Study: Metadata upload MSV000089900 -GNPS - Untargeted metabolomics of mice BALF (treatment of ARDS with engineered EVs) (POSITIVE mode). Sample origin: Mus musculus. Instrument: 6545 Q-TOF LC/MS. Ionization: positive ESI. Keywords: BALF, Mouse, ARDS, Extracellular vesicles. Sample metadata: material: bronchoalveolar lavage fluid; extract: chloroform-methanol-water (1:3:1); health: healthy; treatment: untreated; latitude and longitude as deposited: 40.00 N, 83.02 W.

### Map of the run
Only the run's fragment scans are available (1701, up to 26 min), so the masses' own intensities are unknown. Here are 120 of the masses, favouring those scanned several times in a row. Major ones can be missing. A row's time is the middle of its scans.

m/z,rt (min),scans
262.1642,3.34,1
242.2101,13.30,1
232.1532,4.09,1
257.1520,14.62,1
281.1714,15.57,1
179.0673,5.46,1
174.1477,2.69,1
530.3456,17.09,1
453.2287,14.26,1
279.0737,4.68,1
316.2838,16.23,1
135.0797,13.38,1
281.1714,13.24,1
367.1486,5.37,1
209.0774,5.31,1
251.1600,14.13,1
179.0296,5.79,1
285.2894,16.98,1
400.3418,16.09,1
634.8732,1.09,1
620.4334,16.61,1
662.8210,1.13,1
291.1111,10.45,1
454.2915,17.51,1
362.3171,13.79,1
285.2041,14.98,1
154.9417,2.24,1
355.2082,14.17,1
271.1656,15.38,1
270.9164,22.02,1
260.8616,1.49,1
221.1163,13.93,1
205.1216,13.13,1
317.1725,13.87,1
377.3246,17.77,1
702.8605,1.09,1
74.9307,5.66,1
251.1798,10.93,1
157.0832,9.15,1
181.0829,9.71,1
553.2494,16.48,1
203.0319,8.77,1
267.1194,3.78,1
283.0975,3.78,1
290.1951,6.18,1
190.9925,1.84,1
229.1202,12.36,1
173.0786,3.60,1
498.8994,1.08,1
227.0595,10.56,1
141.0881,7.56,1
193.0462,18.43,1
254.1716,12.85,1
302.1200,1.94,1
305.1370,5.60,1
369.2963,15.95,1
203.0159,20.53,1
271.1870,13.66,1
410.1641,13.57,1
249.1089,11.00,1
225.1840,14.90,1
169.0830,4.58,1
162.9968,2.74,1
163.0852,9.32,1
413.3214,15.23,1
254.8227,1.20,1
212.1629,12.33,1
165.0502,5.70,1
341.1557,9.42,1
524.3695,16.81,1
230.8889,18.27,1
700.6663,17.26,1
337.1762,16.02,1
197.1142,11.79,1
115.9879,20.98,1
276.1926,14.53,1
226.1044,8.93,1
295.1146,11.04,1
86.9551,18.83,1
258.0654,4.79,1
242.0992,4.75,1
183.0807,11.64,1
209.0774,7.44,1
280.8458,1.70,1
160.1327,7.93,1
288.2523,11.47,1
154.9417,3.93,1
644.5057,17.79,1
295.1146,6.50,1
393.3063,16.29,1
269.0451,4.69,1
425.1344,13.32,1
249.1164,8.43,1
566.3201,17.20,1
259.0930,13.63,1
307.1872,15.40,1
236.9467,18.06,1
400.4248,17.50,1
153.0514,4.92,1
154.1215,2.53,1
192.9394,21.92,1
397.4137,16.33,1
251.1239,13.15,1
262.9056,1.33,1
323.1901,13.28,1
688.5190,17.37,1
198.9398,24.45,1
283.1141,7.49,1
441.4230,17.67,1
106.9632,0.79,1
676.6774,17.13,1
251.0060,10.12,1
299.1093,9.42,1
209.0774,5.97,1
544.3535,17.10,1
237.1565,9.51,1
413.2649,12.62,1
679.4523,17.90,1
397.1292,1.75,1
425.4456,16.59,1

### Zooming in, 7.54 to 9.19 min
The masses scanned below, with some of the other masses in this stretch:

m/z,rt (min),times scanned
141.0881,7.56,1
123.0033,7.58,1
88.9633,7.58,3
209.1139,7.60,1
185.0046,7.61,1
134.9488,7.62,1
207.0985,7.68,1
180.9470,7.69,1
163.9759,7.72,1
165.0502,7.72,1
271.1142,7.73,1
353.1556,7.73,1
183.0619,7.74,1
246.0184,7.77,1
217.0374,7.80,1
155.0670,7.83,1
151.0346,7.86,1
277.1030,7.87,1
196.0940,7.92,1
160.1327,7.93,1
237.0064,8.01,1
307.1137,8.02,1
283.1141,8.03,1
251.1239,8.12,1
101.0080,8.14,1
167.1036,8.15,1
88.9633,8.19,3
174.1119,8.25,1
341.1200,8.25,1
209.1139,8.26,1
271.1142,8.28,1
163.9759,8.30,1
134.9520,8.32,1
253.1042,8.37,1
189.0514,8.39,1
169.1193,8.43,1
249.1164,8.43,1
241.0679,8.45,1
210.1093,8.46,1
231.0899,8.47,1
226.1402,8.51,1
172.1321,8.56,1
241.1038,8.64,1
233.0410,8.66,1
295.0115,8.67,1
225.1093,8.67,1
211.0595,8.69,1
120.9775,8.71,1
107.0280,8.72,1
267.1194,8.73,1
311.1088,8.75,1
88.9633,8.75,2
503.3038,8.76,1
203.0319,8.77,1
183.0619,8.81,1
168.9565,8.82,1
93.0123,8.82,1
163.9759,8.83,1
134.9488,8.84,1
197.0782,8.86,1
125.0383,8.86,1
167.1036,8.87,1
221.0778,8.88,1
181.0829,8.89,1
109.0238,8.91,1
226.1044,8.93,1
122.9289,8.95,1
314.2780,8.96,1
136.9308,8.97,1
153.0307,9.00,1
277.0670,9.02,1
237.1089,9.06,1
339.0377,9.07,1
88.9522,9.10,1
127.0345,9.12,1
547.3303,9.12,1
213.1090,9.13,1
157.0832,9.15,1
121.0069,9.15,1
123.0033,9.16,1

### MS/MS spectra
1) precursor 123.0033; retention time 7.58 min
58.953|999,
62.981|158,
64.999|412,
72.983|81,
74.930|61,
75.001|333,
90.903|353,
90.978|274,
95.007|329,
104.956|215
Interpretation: Precursor loses CO to 95.007, CH4O to 90.978, CH4S to 75.001. Formula: undetermined. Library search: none.

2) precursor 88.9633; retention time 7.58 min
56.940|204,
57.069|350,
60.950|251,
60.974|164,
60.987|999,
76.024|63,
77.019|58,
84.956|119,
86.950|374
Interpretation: Likely inorganic or metal-containing ion.

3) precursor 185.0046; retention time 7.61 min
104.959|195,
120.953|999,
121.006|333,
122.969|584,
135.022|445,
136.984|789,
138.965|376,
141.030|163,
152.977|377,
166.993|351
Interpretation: Likely inorganic or metal-containing ion. A better scan would help confirm this.

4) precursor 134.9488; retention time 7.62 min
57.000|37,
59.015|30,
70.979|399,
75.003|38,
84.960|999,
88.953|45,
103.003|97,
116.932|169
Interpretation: Likely inorganic or metal-containing ion.

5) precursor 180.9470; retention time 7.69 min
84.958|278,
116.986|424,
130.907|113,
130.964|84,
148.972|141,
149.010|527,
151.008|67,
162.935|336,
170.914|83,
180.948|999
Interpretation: Likely inorganic or metal-containing ion.

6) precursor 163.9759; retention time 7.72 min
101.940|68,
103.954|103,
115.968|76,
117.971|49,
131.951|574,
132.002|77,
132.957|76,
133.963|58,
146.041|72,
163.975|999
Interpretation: Likely inorganic or metal-containing ion.

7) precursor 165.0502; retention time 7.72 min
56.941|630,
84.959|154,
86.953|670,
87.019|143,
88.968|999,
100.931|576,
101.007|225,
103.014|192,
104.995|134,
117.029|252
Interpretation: Formula: undetermined. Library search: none.

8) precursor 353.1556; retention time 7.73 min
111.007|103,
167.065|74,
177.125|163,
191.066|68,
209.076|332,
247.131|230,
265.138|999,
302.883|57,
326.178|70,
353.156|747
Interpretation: Precursor loses C6H8O6 to 177.125. Formula candidates: C16H26NaO7+ 0.11. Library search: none.

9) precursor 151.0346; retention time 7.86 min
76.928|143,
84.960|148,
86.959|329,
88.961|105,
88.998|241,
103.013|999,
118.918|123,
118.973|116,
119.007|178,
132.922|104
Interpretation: Precursor loses CH4O to 119.007. Formula: undetermined. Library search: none.

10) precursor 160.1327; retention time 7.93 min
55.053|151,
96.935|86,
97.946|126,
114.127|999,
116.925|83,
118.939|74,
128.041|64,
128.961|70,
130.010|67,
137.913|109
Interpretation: The ion is C8H18NO2+. Likely class: Carboxylic acids and derivatives.
Peak formulas, by exact mass:
- m/z 55.053 C4H7+
- m/z 114.127 C7H16N+ loss of CH2O2

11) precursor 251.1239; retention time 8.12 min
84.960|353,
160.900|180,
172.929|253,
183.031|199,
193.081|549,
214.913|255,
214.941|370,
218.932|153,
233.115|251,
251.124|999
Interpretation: Ion formula probably C12H20NaO4+. A better scan would help confirm this. Some main peaks are unassigned, so the spectrum may be mixed.

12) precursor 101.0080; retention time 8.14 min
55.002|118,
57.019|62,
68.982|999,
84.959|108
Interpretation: Likely inorganic or metal-containing ion.

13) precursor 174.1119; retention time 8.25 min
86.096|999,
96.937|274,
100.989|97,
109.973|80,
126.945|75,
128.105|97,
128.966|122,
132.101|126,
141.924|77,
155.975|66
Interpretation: Ion C8H16NO3+, likely [M+H]+ of C8H15NO3; structure open. Likely class: Carboxylic acids and derivatives.
Peak formulas, by exact mass:
- m/z 86.096 C5H12N+ loss of C3H4O3
- m/z 132.101 C6H14NO2+ loss of C2H2O
Chance of each structure for C8H15NO3 [M+H]+:
- N-Acetyl-allo-isoleucine, CCC(C)C(NC(C)=O)C(=O)O: 0.29
- N-acetyl-l-leucine, CC(=O)NC(CC(C)C)C(=O)O: 0.12
- N-acetyl-d-norleucine, CCCCC(NC(C)=O)C(=O)O: 0.10
- none of these: 0.49

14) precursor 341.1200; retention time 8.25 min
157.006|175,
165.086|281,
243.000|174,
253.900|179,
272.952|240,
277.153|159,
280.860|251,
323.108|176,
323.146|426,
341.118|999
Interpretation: Precursor loses H2O to 323.108. Formula: undetermined. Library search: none.

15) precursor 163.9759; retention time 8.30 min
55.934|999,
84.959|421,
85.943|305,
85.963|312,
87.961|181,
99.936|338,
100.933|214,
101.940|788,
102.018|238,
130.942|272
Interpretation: Likely inorganic or metal-containing ion.

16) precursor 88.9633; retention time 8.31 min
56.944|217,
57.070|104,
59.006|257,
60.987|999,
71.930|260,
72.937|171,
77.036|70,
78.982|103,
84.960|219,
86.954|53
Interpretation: Likely inorganic or metal-containing ion.

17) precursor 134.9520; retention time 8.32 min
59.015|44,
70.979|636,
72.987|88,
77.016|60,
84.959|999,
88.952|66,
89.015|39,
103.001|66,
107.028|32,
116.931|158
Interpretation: Likely inorganic or metal-containing ion.

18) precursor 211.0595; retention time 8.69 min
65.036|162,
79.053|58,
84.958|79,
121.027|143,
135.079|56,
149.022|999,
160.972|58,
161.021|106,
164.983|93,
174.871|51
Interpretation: Ion C10H11O5+, likely [M+H]+ of C10H10O5; structure open.
Peak formulas, by exact mass:
- m/z 79.053 C6H7+
- m/z 121.027 C7H5O2+ loss of C3H6O3
- m/z 149.022 C8H5O3+ loss of C2H6O2
Chance of each structure for C10H10O5 [M+H]+:
- 4-[(2-hydroxyethoxy)carbonyl]benzoic acid, O=C(O)c1ccc(C(=O)OCCO)cc1: 0.14
- none of these: 0.86

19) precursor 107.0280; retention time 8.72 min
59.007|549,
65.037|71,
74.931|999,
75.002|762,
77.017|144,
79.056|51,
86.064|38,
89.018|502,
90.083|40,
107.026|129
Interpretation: Precursor loses H2O to 89.018, CH2O to 77.017, CH4O to 75.002. Formula: undetermined. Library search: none.

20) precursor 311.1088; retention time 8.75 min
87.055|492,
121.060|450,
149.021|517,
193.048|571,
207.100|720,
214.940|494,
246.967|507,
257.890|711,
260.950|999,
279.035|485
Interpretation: Formula: undetermined. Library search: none.

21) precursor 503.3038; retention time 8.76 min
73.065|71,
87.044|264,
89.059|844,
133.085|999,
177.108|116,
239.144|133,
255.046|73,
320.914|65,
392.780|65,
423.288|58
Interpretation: [M+H]+ of C22H46O12, probably undecaethylene glycol, OCCOCCOCCOCCOCCOCCOCCOCCOCCOCCOCCO. Likely class: Organooxygen compounds.
Peak formulas, by exact mass:
- m/z 73.065 C4H9O+
- m/z 87.044 C4H7O2+
- m/z 89.059 C4H9O2+ (*CCOCCO)
- m/z 133.085 C6H13O3+ (*CCOCCOCCO)
- m/z 239.144 C17H19O+
Chance of each structure for C22H46O12 [M+H]+:
- undecaethylene glycol, OCCOCCOCCOCCOCCOCCOCCOCCOCCOCCOCCO: 0.70
- none of these: 0.30

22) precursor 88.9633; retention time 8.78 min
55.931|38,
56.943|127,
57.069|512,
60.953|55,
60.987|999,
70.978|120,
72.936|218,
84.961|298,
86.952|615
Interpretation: Likely inorganic or metal-containing ion.

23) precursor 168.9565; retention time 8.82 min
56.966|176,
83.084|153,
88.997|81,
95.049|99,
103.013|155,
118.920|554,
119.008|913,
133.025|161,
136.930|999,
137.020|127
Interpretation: Likely inorganic or metal-containing ion.

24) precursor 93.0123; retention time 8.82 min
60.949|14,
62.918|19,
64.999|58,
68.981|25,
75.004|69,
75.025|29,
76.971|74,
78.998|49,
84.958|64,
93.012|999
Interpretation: Likely inorganic or metal-containing ion. A better scan would help confirm this.

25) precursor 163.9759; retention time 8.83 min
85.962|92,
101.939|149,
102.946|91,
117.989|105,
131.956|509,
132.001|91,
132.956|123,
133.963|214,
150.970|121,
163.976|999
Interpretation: Likely inorganic or metal-containing ion.

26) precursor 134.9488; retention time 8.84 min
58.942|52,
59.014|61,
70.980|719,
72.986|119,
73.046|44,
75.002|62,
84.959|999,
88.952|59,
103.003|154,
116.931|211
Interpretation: Likely inorganic or metal-containing ion.

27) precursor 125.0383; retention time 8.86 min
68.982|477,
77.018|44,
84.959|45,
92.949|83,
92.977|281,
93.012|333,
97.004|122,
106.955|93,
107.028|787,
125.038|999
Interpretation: Likely aluminium adduct ion: AlC2H10O4+.

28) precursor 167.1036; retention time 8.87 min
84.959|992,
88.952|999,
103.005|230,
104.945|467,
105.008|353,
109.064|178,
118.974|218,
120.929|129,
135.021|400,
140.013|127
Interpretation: Formula: undetermined. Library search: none.

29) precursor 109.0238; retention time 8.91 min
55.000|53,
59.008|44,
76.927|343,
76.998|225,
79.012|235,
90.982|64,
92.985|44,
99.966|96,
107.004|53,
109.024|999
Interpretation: Precursor loses CH2O to 79.012, CH4O to 76.998. Formula: undetermined. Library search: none.

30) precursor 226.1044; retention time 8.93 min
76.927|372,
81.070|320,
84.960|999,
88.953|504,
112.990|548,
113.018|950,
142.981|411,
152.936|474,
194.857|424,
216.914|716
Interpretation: Ion formula probably C9H17NNaO4+. This ion alone may not settle the call. Some main peaks are unassigned, so the spectrum may be mixed.

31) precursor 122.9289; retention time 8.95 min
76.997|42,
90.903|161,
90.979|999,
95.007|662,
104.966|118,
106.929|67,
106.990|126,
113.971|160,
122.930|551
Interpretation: Likely inorganic or metal-containing ion.

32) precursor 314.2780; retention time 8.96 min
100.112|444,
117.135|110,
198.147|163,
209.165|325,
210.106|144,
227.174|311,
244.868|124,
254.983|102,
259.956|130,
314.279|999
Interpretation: The ion is C17H36N3O2+. A better scan would help confirm this.

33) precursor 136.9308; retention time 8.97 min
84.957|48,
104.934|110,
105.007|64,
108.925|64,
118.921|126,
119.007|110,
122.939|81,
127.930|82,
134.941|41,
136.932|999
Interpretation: Likely inorganic or metal-containing ion.

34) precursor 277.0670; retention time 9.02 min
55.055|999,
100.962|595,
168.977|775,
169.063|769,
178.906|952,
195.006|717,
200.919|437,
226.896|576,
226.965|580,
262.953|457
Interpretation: Ion formula probably C12H14NaO6+. This ion alone may not settle the call. Some main peaks are unassigned, so the spectrum may be mixed.

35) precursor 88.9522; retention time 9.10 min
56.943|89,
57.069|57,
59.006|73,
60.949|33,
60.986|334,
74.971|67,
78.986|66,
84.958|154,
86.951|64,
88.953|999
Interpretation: Likely inorganic or metal-containing ion.

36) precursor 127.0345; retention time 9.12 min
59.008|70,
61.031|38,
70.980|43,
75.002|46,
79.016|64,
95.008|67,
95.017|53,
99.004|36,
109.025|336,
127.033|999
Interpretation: Likely magnesium adduct ion: MgC3H7N2O2+. A better scan would help confirm this.

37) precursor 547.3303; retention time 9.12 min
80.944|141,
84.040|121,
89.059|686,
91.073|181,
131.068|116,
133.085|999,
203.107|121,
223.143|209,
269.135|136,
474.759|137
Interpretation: [M+H]+ of C24H50O13, probably dodecaethylene glycol, OCCOCCOCCOCCOCCOCCOCCOCCOCCOCCOCCOCCO. Likely class: Organooxygen compounds.
Peak formulas, by exact mass:
- m/z 89.059 C4H9O2+ (*CCOCCO)
- m/z 133.085 C6H13O3+ (*CCOCCOCCO)
Chance of each structure for C24H50O13 [M+H]+:
- dodecaethylene glycol, OCCOCCOCCOCCOCCOCCOCCOCCOCCOCCOCCOCCO: 0.83
- OCCOCCOCCOCCOCCOCCCCOCCOCCOCCOCCOCCOO: 0.03
- none of these: 0.14

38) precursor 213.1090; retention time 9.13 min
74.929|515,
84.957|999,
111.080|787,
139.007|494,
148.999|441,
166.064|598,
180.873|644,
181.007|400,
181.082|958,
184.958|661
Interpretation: Precursor loses CH4O to 181.082. Formula: undetermined. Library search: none.

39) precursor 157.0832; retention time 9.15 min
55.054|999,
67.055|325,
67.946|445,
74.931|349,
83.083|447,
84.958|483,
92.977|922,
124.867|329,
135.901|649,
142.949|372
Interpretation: Precursor loses C2H2O3 to 83.083. Formula: undetermined. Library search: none.

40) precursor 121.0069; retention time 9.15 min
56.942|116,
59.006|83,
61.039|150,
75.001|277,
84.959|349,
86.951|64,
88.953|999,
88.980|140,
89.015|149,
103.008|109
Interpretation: Likely inorganic or metal-containing ion. A better scan would help confirm this.

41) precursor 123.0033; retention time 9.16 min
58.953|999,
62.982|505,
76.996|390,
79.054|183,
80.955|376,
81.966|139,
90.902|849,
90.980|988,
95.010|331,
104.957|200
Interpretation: Likely inorganic or metal-containing ion. A better scan would help confirm this.

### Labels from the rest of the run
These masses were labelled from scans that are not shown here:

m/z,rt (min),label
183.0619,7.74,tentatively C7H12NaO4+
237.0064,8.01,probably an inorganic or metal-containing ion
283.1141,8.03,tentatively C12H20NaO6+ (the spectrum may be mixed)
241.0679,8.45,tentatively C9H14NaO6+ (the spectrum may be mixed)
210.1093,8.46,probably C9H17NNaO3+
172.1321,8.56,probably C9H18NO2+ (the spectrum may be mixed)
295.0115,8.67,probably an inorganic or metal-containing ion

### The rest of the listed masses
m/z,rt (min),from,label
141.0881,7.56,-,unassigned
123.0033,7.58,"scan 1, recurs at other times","unassigned (perhaps background, or a peak's tail)"
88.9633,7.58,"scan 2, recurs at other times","probably an inorganic or metal-containing ion (perhaps background, or a peak's tail)"
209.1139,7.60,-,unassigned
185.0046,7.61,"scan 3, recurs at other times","probably an inorganic or metal-containing ion (perhaps background, or a peak's tail)"
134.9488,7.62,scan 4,probably an inorganic or metal-containing ion
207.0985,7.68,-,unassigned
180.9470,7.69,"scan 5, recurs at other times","probably an inorganic or metal-containing ion (perhaps background, or a peak's tail)"
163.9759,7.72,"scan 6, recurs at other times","probably an inorganic or metal-containing ion (perhaps background, or a peak's tail)"
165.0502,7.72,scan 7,unassigned
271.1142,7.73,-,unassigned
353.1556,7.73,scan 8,unassigned
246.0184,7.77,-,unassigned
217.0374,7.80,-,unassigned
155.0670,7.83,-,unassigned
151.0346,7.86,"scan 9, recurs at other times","unassigned (perhaps background, or a peak's tail)"
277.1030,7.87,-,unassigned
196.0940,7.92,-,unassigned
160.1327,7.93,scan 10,C8H18NO2+
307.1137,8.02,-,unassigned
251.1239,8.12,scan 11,tentatively C12H20NaO4+ (the spectrum may be mixed)
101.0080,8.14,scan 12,probably an inorganic or metal-containing ion
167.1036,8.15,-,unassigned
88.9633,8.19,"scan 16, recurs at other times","probably an inorganic or metal-containing ion (perhaps background, or a peak's tail)"
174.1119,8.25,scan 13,probably C8H15NO3 [M+H]+
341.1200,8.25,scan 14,unassigned
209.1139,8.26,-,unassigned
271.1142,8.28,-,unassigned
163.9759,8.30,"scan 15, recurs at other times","probably an inorganic or metal-containing ion (perhaps background, or a peak's tail)"
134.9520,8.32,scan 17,probably an inorganic or metal-containing ion
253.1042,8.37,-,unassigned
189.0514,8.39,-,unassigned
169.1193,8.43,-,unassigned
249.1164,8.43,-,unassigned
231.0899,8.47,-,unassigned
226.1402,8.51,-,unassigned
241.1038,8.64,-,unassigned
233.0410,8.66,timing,probably [M+Na]+ of the molecule that gives 211.0595 (C10H10O5)
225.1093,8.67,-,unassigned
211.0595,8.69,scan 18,probably C10H10O5 [M+H]+
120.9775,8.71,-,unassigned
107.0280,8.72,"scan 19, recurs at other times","unassigned (perhaps background, or a peak's tail)"
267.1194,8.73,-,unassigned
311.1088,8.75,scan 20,unassigned
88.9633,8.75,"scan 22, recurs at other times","probably an inorganic or metal-containing ion (perhaps background, or a peak's tail)"
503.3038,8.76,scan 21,"likely undecaethylene glycol, C22H46O12 [M+H]+, usually a lab contaminant"
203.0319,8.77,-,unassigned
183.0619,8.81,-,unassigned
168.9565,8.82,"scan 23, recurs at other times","probably an inorganic or metal-containing ion (perhaps background, or a peak's tail)"
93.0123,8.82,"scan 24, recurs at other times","probably an inorganic or metal-containing ion (perhaps background, or a peak's tail)"
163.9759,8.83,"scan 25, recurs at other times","probably an inorganic or metal-containing ion (perhaps background, or a peak's tail)"
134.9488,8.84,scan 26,probably an inorganic or metal-containing ion
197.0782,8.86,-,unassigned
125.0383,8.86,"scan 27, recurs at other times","probably an aluminium adduct ion (perhaps background, or a peak's tail)"
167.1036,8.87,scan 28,unassigned
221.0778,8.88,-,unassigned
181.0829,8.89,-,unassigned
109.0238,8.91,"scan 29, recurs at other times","unassigned (perhaps background, or a peak's tail)"
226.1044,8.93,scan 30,tentatively C9H17NNaO4+ (the spectrum may be mixed)
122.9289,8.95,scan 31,probably an inorganic or metal-containing ion
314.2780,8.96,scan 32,probably C17H36N3O2+
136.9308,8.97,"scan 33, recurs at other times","probably an inorganic or metal-containing ion (perhaps background, or a peak's tail)"
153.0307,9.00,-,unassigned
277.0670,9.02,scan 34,tentatively C12H14NaO6+ (the spectrum may be mixed)
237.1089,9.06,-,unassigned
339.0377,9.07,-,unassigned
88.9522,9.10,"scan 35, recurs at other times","probably an inorganic or metal-containing ion (perhaps background, or a peak's tail)"
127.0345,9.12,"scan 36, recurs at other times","probably a magnesium adduct ion (perhaps background, or a peak's tail)"
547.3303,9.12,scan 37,"likely dodecaethylene glycol, C24H50O13 [M+H]+, usually a lab contaminant"
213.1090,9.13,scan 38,unassigned
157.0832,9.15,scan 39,unassigned
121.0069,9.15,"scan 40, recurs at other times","probably an inorganic or metal-containing ion (perhaps background, or a peak's tail)"
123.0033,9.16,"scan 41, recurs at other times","probably an inorganic or metal-containing ion (perhaps background, or a peak's tail)"

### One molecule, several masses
- At 8.69 min, 2 masses probably come from one molecule, C10H10O5: 211.0595 [M+H]+ and 233.0410 [M+Na]+.